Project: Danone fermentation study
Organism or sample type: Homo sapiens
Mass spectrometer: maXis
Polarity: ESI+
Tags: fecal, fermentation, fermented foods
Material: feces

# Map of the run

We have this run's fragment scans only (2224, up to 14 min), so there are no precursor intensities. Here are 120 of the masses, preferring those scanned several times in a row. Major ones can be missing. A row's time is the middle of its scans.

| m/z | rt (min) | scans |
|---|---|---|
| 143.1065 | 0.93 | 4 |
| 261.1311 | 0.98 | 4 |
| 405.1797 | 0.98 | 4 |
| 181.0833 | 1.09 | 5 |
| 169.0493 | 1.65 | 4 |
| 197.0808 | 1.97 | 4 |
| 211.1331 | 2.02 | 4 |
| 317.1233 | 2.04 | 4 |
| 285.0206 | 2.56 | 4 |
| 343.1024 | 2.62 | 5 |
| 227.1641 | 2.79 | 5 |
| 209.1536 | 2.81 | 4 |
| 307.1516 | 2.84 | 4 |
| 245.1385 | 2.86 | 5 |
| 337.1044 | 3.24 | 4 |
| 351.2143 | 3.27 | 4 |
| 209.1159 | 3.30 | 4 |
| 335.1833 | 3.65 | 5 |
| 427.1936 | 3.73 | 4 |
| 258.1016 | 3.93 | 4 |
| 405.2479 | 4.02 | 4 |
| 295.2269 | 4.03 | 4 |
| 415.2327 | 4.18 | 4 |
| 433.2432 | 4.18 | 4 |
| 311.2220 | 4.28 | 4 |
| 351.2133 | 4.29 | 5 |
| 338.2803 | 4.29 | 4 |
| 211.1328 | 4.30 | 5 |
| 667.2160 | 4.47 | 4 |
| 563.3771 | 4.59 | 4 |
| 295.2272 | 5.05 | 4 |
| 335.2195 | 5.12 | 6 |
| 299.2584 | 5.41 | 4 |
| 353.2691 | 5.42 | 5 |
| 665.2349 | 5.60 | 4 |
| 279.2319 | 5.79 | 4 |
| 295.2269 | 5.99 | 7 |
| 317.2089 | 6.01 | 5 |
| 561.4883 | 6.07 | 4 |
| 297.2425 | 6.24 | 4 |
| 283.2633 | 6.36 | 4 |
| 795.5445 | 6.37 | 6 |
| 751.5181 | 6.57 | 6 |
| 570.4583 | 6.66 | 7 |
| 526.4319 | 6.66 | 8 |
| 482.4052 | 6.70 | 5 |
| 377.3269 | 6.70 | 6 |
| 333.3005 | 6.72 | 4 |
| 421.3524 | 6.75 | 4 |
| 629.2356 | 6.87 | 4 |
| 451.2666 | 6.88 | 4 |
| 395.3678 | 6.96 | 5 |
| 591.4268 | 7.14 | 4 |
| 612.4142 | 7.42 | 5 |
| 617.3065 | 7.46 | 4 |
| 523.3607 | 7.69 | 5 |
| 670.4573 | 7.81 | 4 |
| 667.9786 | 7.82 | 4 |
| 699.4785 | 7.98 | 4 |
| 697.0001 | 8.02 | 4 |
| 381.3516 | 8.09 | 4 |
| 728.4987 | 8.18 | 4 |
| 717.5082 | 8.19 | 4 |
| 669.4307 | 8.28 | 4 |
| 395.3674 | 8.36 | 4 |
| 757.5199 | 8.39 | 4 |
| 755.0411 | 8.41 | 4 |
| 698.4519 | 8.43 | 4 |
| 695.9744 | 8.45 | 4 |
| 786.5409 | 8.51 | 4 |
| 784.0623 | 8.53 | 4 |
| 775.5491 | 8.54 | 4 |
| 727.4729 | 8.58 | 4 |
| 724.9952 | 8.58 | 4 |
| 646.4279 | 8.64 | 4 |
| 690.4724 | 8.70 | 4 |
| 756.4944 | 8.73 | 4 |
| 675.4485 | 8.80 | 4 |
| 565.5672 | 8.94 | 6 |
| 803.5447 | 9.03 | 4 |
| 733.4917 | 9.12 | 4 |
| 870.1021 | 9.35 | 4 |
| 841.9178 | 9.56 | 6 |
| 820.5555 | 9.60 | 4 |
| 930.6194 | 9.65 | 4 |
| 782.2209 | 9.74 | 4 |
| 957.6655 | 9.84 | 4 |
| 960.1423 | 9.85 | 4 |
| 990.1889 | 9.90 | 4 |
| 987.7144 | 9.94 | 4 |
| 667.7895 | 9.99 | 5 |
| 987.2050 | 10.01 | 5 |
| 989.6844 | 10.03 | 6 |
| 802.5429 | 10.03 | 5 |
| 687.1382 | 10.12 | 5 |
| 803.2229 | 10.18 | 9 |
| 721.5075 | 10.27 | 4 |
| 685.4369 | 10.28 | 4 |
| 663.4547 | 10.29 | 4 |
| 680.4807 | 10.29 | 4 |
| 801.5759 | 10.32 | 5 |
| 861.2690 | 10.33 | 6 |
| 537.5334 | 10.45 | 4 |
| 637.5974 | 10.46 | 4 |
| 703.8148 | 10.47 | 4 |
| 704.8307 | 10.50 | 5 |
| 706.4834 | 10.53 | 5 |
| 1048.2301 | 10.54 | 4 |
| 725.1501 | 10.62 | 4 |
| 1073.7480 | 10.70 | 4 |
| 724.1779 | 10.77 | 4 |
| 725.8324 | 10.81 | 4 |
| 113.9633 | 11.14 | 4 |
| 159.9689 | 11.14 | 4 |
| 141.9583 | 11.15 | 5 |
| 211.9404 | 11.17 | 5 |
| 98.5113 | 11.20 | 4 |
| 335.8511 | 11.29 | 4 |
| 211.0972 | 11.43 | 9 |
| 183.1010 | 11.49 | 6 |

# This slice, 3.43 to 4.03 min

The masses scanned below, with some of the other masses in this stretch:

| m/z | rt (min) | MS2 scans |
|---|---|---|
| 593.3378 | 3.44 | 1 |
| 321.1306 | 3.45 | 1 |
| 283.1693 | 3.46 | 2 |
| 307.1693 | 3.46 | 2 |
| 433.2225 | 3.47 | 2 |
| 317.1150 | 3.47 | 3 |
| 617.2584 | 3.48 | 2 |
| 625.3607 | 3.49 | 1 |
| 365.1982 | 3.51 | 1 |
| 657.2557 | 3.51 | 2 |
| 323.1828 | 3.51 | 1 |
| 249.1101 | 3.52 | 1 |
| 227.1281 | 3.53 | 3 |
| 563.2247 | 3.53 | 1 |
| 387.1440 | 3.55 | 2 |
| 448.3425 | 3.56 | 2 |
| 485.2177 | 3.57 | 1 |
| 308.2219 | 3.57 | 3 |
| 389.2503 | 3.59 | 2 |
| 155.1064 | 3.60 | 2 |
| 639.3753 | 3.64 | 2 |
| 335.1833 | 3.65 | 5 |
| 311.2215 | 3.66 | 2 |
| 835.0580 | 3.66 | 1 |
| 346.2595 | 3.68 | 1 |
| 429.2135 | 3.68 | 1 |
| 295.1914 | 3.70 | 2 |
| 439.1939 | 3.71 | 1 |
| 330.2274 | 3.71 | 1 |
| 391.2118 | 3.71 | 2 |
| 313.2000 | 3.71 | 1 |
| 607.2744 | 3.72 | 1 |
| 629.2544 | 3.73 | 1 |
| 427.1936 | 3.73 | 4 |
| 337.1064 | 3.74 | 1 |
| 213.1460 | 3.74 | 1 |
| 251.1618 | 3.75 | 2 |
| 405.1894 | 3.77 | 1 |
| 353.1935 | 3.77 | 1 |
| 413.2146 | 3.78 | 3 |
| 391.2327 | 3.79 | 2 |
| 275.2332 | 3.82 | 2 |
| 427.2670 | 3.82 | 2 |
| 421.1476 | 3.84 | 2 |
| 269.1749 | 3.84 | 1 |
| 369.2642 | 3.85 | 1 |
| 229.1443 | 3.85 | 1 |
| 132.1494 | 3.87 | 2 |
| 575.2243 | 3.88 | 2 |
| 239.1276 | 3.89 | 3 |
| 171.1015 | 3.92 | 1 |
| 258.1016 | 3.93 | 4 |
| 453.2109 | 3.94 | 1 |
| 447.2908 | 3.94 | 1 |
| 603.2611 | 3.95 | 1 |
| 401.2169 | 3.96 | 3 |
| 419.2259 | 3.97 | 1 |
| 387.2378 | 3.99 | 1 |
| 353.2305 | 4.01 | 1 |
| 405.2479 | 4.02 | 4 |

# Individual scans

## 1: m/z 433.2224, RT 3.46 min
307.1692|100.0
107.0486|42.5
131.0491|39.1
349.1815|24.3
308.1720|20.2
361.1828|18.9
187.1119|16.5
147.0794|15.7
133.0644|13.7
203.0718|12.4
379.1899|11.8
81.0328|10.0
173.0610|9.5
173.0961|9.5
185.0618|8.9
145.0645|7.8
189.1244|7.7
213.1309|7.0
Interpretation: C24H33O7+; most likely C24H32O7 as [M+H]+. No structure assigned.
Peak assignments: 81.0328: C5H5O+; 107.0486: C7H7O+; 131.0491: C9H7O+; 133.0644: C9H9O+; 145.0645: C10H9O+; 147.0794: C10H11O+; 173.0961: C12H13O+; 187.1119: C13H15O+; 307.1692: C21H23O2+; 379.1899: C24H27O4+ (loss of 3 H2O)

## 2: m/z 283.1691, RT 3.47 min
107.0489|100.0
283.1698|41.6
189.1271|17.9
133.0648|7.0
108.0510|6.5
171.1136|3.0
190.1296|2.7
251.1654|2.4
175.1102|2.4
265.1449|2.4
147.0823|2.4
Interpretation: The ion is C19H23O2+.
Candidates for C19H24O3 [M+H-H2O]+, with the chance of each: 0.10 Centrolobol, Oc1ccc(CCCCC(O)CCc2ccc(O)cc2)cc1; 0.90 something else
Peak assignments: 107.0489: C7H7O+ (loss of C12H16O); 133.0648: C9H9O+ (loss of C10H14O); 189.1271: C13H17O+ (loss of C6H6O); 283.1698: C19H23O2+ (precursor)

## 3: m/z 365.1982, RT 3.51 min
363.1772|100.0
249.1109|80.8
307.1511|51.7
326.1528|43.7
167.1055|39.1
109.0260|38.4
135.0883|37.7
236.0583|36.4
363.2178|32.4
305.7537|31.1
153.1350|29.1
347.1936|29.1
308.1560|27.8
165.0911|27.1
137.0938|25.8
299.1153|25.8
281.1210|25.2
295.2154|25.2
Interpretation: Low-mass fragments fit 165.0911 C10H13O2+. No formula scored well. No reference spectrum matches.

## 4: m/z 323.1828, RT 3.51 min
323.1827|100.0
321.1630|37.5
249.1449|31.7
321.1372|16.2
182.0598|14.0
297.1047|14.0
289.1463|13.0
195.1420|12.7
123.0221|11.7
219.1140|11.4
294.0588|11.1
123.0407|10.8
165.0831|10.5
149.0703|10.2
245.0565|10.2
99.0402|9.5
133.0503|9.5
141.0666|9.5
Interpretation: No formula scored well. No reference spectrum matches.

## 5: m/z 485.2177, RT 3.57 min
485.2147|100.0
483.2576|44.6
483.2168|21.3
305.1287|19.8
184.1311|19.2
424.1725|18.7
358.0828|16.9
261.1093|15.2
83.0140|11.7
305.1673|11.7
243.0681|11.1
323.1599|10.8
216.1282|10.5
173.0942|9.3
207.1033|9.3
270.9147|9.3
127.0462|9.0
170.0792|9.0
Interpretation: Best ion formula, uncertain: C25H34NaO8+. This scan alone may not settle the call.

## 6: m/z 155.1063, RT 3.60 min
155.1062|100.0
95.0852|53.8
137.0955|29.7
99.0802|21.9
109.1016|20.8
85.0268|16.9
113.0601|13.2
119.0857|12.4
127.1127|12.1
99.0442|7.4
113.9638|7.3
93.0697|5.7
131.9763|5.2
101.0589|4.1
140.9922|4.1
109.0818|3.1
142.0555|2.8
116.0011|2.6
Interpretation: The ion is C9H15O2+.
Peak assignments: 93.0697: C7H9+ (loss of C2H6O2); 95.0852: C7H11+ (loss of C2H4O2); 99.0442: C5H7O2+ (loss of C4H8); 99.0802: C6H11O+ (loss of C3H4O); 101.0589: C5H9O2+ (loss of C4H6); 109.1016: C8H13+ (loss of CH2O2); 113.0601: C6H9O2+ (loss of C3H6); 119.0857: C9H11+ (loss of 2 H2O); 137.0955: C9H13O+ (loss of H2O); 155.1062: C9H15O2+ (precursor)

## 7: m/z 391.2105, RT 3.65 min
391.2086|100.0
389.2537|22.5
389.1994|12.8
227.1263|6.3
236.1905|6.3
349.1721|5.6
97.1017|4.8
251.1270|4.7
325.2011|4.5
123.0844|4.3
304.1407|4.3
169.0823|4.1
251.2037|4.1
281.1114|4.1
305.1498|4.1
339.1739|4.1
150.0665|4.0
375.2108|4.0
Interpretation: Best ion formula, uncertain: C20H32NaO6+. This scan alone may not settle the call.

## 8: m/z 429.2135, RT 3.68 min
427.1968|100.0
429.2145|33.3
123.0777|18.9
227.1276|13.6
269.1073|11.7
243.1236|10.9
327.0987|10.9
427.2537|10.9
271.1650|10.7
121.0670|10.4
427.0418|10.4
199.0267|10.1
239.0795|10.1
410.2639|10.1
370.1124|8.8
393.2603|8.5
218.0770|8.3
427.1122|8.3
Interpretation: Formula candidates: C22H29N4O5+ 0.12. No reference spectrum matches.

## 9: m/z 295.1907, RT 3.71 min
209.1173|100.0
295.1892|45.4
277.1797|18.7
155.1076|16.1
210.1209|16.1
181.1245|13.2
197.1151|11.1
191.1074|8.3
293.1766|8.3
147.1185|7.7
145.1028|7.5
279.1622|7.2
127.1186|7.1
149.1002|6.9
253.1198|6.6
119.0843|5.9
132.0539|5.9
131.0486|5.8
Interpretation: The ion is C17H27O4+.
Peak assignments: 119.0843: C9H11+ (loss of C8H16O4); 131.0486: C9H7O+; 209.1173: C12H17O3+ (loss of C5H10O); 277.1797: C17H25O3+ (loss of H2O); 295.1892: C17H27O4+ (precursor)

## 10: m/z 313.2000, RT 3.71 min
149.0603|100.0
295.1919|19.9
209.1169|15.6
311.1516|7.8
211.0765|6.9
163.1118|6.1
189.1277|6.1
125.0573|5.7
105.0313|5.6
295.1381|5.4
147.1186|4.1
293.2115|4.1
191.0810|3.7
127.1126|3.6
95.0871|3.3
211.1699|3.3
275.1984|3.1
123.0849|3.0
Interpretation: Best ion formula, uncertain: C17H29O5+. This scan alone may not settle the call.

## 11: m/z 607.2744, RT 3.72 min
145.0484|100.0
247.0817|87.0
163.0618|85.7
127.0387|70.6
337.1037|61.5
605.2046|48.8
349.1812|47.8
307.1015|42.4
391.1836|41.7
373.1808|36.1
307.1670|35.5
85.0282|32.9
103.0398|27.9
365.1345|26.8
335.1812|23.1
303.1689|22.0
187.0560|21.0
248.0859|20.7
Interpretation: Best ion formula, uncertain: C31H43O12+. This scan alone may not settle the call.

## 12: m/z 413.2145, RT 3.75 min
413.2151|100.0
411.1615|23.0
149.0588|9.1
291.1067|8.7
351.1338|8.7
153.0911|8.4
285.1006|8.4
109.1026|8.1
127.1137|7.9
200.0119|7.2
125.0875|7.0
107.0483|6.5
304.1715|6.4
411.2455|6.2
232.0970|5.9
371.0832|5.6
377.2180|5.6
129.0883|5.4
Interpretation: Low-mass fragments fit 153.0911 C9H13O2+. No formula scored well. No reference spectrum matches.

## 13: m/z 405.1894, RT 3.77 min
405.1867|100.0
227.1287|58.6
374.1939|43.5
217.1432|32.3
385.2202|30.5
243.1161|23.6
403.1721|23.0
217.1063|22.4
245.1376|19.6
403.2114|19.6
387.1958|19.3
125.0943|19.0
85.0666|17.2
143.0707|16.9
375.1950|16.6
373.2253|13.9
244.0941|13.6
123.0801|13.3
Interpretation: Low-mass fragments fit 143.0707 C7H11O3+, 123.0801 C8H11O+. No formula scored well. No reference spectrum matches.

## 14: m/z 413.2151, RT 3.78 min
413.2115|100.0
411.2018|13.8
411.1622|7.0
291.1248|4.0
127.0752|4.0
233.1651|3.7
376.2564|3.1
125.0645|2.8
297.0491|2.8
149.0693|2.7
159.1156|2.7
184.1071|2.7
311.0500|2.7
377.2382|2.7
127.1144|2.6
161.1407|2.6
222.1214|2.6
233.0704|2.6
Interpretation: Best ion formula, uncertain: C19H34NaO8+. Another ion of the same compound would help confirm this.

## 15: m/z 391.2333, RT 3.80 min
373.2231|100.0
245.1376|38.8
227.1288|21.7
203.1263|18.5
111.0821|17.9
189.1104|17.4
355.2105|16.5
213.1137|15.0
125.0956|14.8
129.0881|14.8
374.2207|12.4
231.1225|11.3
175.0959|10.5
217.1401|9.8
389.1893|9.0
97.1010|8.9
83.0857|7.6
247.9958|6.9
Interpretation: Best ion formula, uncertain: C19H35O8+.

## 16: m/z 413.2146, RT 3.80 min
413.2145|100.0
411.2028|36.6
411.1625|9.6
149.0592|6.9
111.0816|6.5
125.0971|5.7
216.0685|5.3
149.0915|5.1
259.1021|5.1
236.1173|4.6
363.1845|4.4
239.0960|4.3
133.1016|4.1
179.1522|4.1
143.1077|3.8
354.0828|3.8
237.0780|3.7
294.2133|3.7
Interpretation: Best ion formula, uncertain: C19H34NaO8+. Another ion of the same compound would help confirm this.

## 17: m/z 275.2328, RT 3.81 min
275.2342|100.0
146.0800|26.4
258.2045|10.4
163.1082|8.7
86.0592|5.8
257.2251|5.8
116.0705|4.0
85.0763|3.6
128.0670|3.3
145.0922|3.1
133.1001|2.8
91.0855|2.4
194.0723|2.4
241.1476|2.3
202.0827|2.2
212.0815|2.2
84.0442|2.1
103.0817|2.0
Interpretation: Precursor loses NH3 to 258.2045. Low-mass fragments fit 146.0800 C6H12NO3+, 116.0705 C5H10NO2+, 91.0855 C3H11N2O+, 86.0592 C4H8NO+, 85.0763 C4H9N2+. No formula scored well. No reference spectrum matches.

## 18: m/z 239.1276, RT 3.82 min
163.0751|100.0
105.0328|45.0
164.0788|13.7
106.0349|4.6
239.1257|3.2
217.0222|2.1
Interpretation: C13H19O4+; most likely C13H18O4 as [M+H]+. No structure assigned. Likely class: Benzene and substituted derivatives. This scan alone may not settle the call.
Candidates for C13H18O4 [M+H]+, with the chance of each: 0.17 1-(2-hydroxypropoxy)propan-2-yl benzoate, CC(O)COCC(C)OC(=O)c1ccccc1; 0.08 1-(1-hydroxypropan-2-yloxy)propan-2-yl benzoate, CC(CO)OCC(C)OC(=O)c1ccccc1; 0.08 2-(2-hydroxypropoxy)propyl benzoate, CC(O)COC(C)COC(=O)c1ccccc1; 0.05 3-(3-hydroxypropoxy)propyl benzoate, O=C(OCCCOCCCO)c1ccccc1; 0.04 2-(1-hydroxypropan-2-yloxy)propyl benzoate, CC(CO)OC(C)COC(=O)c1ccccc1; 0.58 something else
Peak assignments: 105.0328: C7H5O+ (loss of C6H14O3); 163.0751: C10H11O2+ (loss of C3H8O2); 239.1257: C13H19O4+ (precursor)

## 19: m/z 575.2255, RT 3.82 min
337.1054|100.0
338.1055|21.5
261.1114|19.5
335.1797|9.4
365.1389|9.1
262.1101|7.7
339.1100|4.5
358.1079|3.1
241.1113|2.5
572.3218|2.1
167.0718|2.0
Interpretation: Best ion formula, uncertain: C31H36NaO9+.
Peak assignments: 261.1114: C15H17O4+; 335.1797: C26H23+; 365.1389: C22H21O5+

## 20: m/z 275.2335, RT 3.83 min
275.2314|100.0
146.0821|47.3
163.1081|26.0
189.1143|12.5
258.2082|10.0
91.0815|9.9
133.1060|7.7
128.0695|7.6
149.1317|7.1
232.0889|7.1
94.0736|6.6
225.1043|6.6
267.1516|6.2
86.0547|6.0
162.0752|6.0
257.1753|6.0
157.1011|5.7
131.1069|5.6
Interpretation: Best ion formula, uncertain: C14H31N2O3+. This scan alone may not settle the call.

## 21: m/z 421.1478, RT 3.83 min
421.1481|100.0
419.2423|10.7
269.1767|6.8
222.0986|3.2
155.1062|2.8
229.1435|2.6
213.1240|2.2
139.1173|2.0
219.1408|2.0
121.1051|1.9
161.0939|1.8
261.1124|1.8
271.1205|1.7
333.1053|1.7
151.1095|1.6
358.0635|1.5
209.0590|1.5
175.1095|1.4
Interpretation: Best ion formula, uncertain: C20H22N4NaO5+. Another ion of the same compound would help confirm this.
Peak assignments: 151.1095: C8H16NaO+; 155.1062: C9H15O2+; 161.0939: C9H14NaO+; 175.1095: C10H16NaO+; 209.0590: C14H9O2+; 213.1240: C13H18NaO+; 222.0986: C12H13N3Na+ (loss of C8H9NO5); 269.1767: C16H21N4+ (loss of C4HNaO5); 421.1481: C20H22N4NaO5+ (precursor)

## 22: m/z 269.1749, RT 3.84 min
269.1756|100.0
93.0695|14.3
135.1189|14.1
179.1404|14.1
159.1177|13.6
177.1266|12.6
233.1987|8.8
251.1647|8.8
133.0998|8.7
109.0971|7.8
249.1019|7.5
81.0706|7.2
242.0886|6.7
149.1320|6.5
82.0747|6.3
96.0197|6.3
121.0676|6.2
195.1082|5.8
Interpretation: The ion is C15H25O4+.

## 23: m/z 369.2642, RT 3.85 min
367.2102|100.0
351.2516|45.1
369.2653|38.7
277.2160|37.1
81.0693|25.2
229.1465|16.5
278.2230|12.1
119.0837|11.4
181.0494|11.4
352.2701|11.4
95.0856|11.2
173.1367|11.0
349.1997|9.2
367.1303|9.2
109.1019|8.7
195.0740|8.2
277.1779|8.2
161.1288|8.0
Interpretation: Best ion formula, uncertain: C21H37O5+.

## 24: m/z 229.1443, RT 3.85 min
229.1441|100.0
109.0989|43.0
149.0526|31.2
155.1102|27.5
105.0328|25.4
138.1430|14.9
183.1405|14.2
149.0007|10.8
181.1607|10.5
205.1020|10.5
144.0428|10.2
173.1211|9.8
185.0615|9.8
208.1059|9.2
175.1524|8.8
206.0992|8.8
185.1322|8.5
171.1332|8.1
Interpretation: Best ion formula, uncertain: C12H21O4+. This scan alone may not settle the call.

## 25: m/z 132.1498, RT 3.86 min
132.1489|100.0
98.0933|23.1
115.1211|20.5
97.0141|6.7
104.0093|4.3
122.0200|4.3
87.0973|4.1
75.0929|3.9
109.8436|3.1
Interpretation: Best ion formula, uncertain: C6H18N3+. This scan alone may not settle the call.

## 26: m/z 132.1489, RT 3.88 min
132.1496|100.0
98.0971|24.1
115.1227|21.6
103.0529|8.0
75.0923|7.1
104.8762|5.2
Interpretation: C6H18N3+; most likely C6H17N3 as [M+H]+. No structure assigned.

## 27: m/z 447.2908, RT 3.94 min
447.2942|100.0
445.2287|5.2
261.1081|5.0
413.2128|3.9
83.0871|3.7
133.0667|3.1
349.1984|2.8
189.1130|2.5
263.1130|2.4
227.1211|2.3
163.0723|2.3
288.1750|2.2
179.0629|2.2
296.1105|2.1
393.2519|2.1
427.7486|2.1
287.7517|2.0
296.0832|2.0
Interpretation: Best ion formula, uncertain: C21H44NaO8+. Another ion of the same compound would help confirm this.

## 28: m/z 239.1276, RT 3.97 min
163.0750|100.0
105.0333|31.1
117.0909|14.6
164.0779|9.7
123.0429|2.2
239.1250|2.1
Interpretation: C13H19O4+; most likely C13H18O4 as [M+H]+. No structure assigned. Likely class: Benzene and substituted derivatives.
Peak assignments: 105.0333: C7H5O+ (loss of C6H14O3); 117.0909: C6H13O2+ (loss of C7H6O2); 163.0750: C10H11O2+ (loss of C3H8O2); 239.1250: C13H19O4+ (precursor)

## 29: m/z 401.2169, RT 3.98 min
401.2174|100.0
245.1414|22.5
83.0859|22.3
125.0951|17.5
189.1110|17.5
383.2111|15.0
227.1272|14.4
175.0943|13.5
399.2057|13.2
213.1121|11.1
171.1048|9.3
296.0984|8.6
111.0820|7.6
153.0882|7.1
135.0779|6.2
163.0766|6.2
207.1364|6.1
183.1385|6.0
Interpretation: Best ion formula, uncertain: C20H33O8+. This scan alone may not settle the call.

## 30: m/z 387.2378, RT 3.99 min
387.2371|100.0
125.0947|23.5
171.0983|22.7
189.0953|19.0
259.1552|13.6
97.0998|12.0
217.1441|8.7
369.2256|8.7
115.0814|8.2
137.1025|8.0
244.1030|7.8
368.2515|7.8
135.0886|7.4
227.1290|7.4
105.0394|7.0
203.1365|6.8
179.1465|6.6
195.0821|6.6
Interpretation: Best ion formula, uncertain: C20H35O7+. This scan alone may not settle the call.

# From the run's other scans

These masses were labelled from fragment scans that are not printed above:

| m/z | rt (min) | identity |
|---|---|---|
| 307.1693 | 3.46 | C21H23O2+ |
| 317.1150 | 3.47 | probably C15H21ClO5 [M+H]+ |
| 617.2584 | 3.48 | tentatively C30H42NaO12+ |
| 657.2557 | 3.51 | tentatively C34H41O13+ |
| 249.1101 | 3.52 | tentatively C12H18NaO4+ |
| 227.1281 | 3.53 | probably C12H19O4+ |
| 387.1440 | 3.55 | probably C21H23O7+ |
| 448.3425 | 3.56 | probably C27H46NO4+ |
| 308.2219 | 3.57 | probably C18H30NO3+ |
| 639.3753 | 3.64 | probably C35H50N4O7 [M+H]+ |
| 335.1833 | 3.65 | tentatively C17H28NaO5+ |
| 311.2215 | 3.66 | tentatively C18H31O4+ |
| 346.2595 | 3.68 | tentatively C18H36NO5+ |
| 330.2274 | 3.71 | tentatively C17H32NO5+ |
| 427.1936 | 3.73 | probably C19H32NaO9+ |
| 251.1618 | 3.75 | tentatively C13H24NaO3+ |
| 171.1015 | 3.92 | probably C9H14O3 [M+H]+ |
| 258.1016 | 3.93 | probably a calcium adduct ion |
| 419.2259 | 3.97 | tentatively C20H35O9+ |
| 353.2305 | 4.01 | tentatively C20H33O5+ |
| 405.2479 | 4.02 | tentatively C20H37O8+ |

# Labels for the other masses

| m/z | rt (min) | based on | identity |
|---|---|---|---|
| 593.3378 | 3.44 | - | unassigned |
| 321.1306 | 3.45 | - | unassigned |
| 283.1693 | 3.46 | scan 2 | C19H23O2+ |
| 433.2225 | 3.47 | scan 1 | probably C24H32O7 [M+H]+ |
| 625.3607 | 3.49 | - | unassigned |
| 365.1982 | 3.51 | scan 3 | unassigned |
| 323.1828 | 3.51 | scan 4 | unassigned |
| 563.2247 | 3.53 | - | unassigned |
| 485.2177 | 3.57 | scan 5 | tentatively C25H34NaO8+ |
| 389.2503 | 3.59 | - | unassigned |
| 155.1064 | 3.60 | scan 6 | C9H15O2+ |
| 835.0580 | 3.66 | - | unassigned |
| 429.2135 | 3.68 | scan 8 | unassigned |
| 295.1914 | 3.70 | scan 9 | C17H27O4+ |
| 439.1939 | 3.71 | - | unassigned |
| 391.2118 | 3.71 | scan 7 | tentatively C20H32NaO6+ |
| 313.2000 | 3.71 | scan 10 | tentatively C17H29O5+ |
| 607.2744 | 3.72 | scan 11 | tentatively C31H43O12+ |
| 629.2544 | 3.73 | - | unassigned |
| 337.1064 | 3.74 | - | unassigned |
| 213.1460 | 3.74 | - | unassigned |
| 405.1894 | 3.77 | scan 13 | unassigned |
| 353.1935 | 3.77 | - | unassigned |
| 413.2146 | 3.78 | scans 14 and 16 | tentatively C19H34NaO8+ |
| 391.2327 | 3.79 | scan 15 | tentatively C19H35O8+ |
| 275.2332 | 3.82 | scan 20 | tentatively C14H31N2O3+ |
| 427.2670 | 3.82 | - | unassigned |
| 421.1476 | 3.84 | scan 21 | tentatively C20H22N4NaO5+ |
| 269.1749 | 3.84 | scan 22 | probably C15H25O4+ |
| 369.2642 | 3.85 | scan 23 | tentatively C21H37O5+ |
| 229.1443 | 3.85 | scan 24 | tentatively C12H21O4+ |
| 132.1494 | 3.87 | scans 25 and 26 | probably C6H17N3 [M+H]+ |
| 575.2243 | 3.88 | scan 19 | tentatively C31H36NaO9+ |
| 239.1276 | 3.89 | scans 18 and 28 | probably C13H18O4 [M+H]+ |
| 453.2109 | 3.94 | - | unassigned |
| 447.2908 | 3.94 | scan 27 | tentatively C21H44NaO8+ |
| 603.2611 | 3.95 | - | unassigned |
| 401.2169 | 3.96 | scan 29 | tentatively C20H33O8+ |
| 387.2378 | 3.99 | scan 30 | tentatively C20H35O7+ |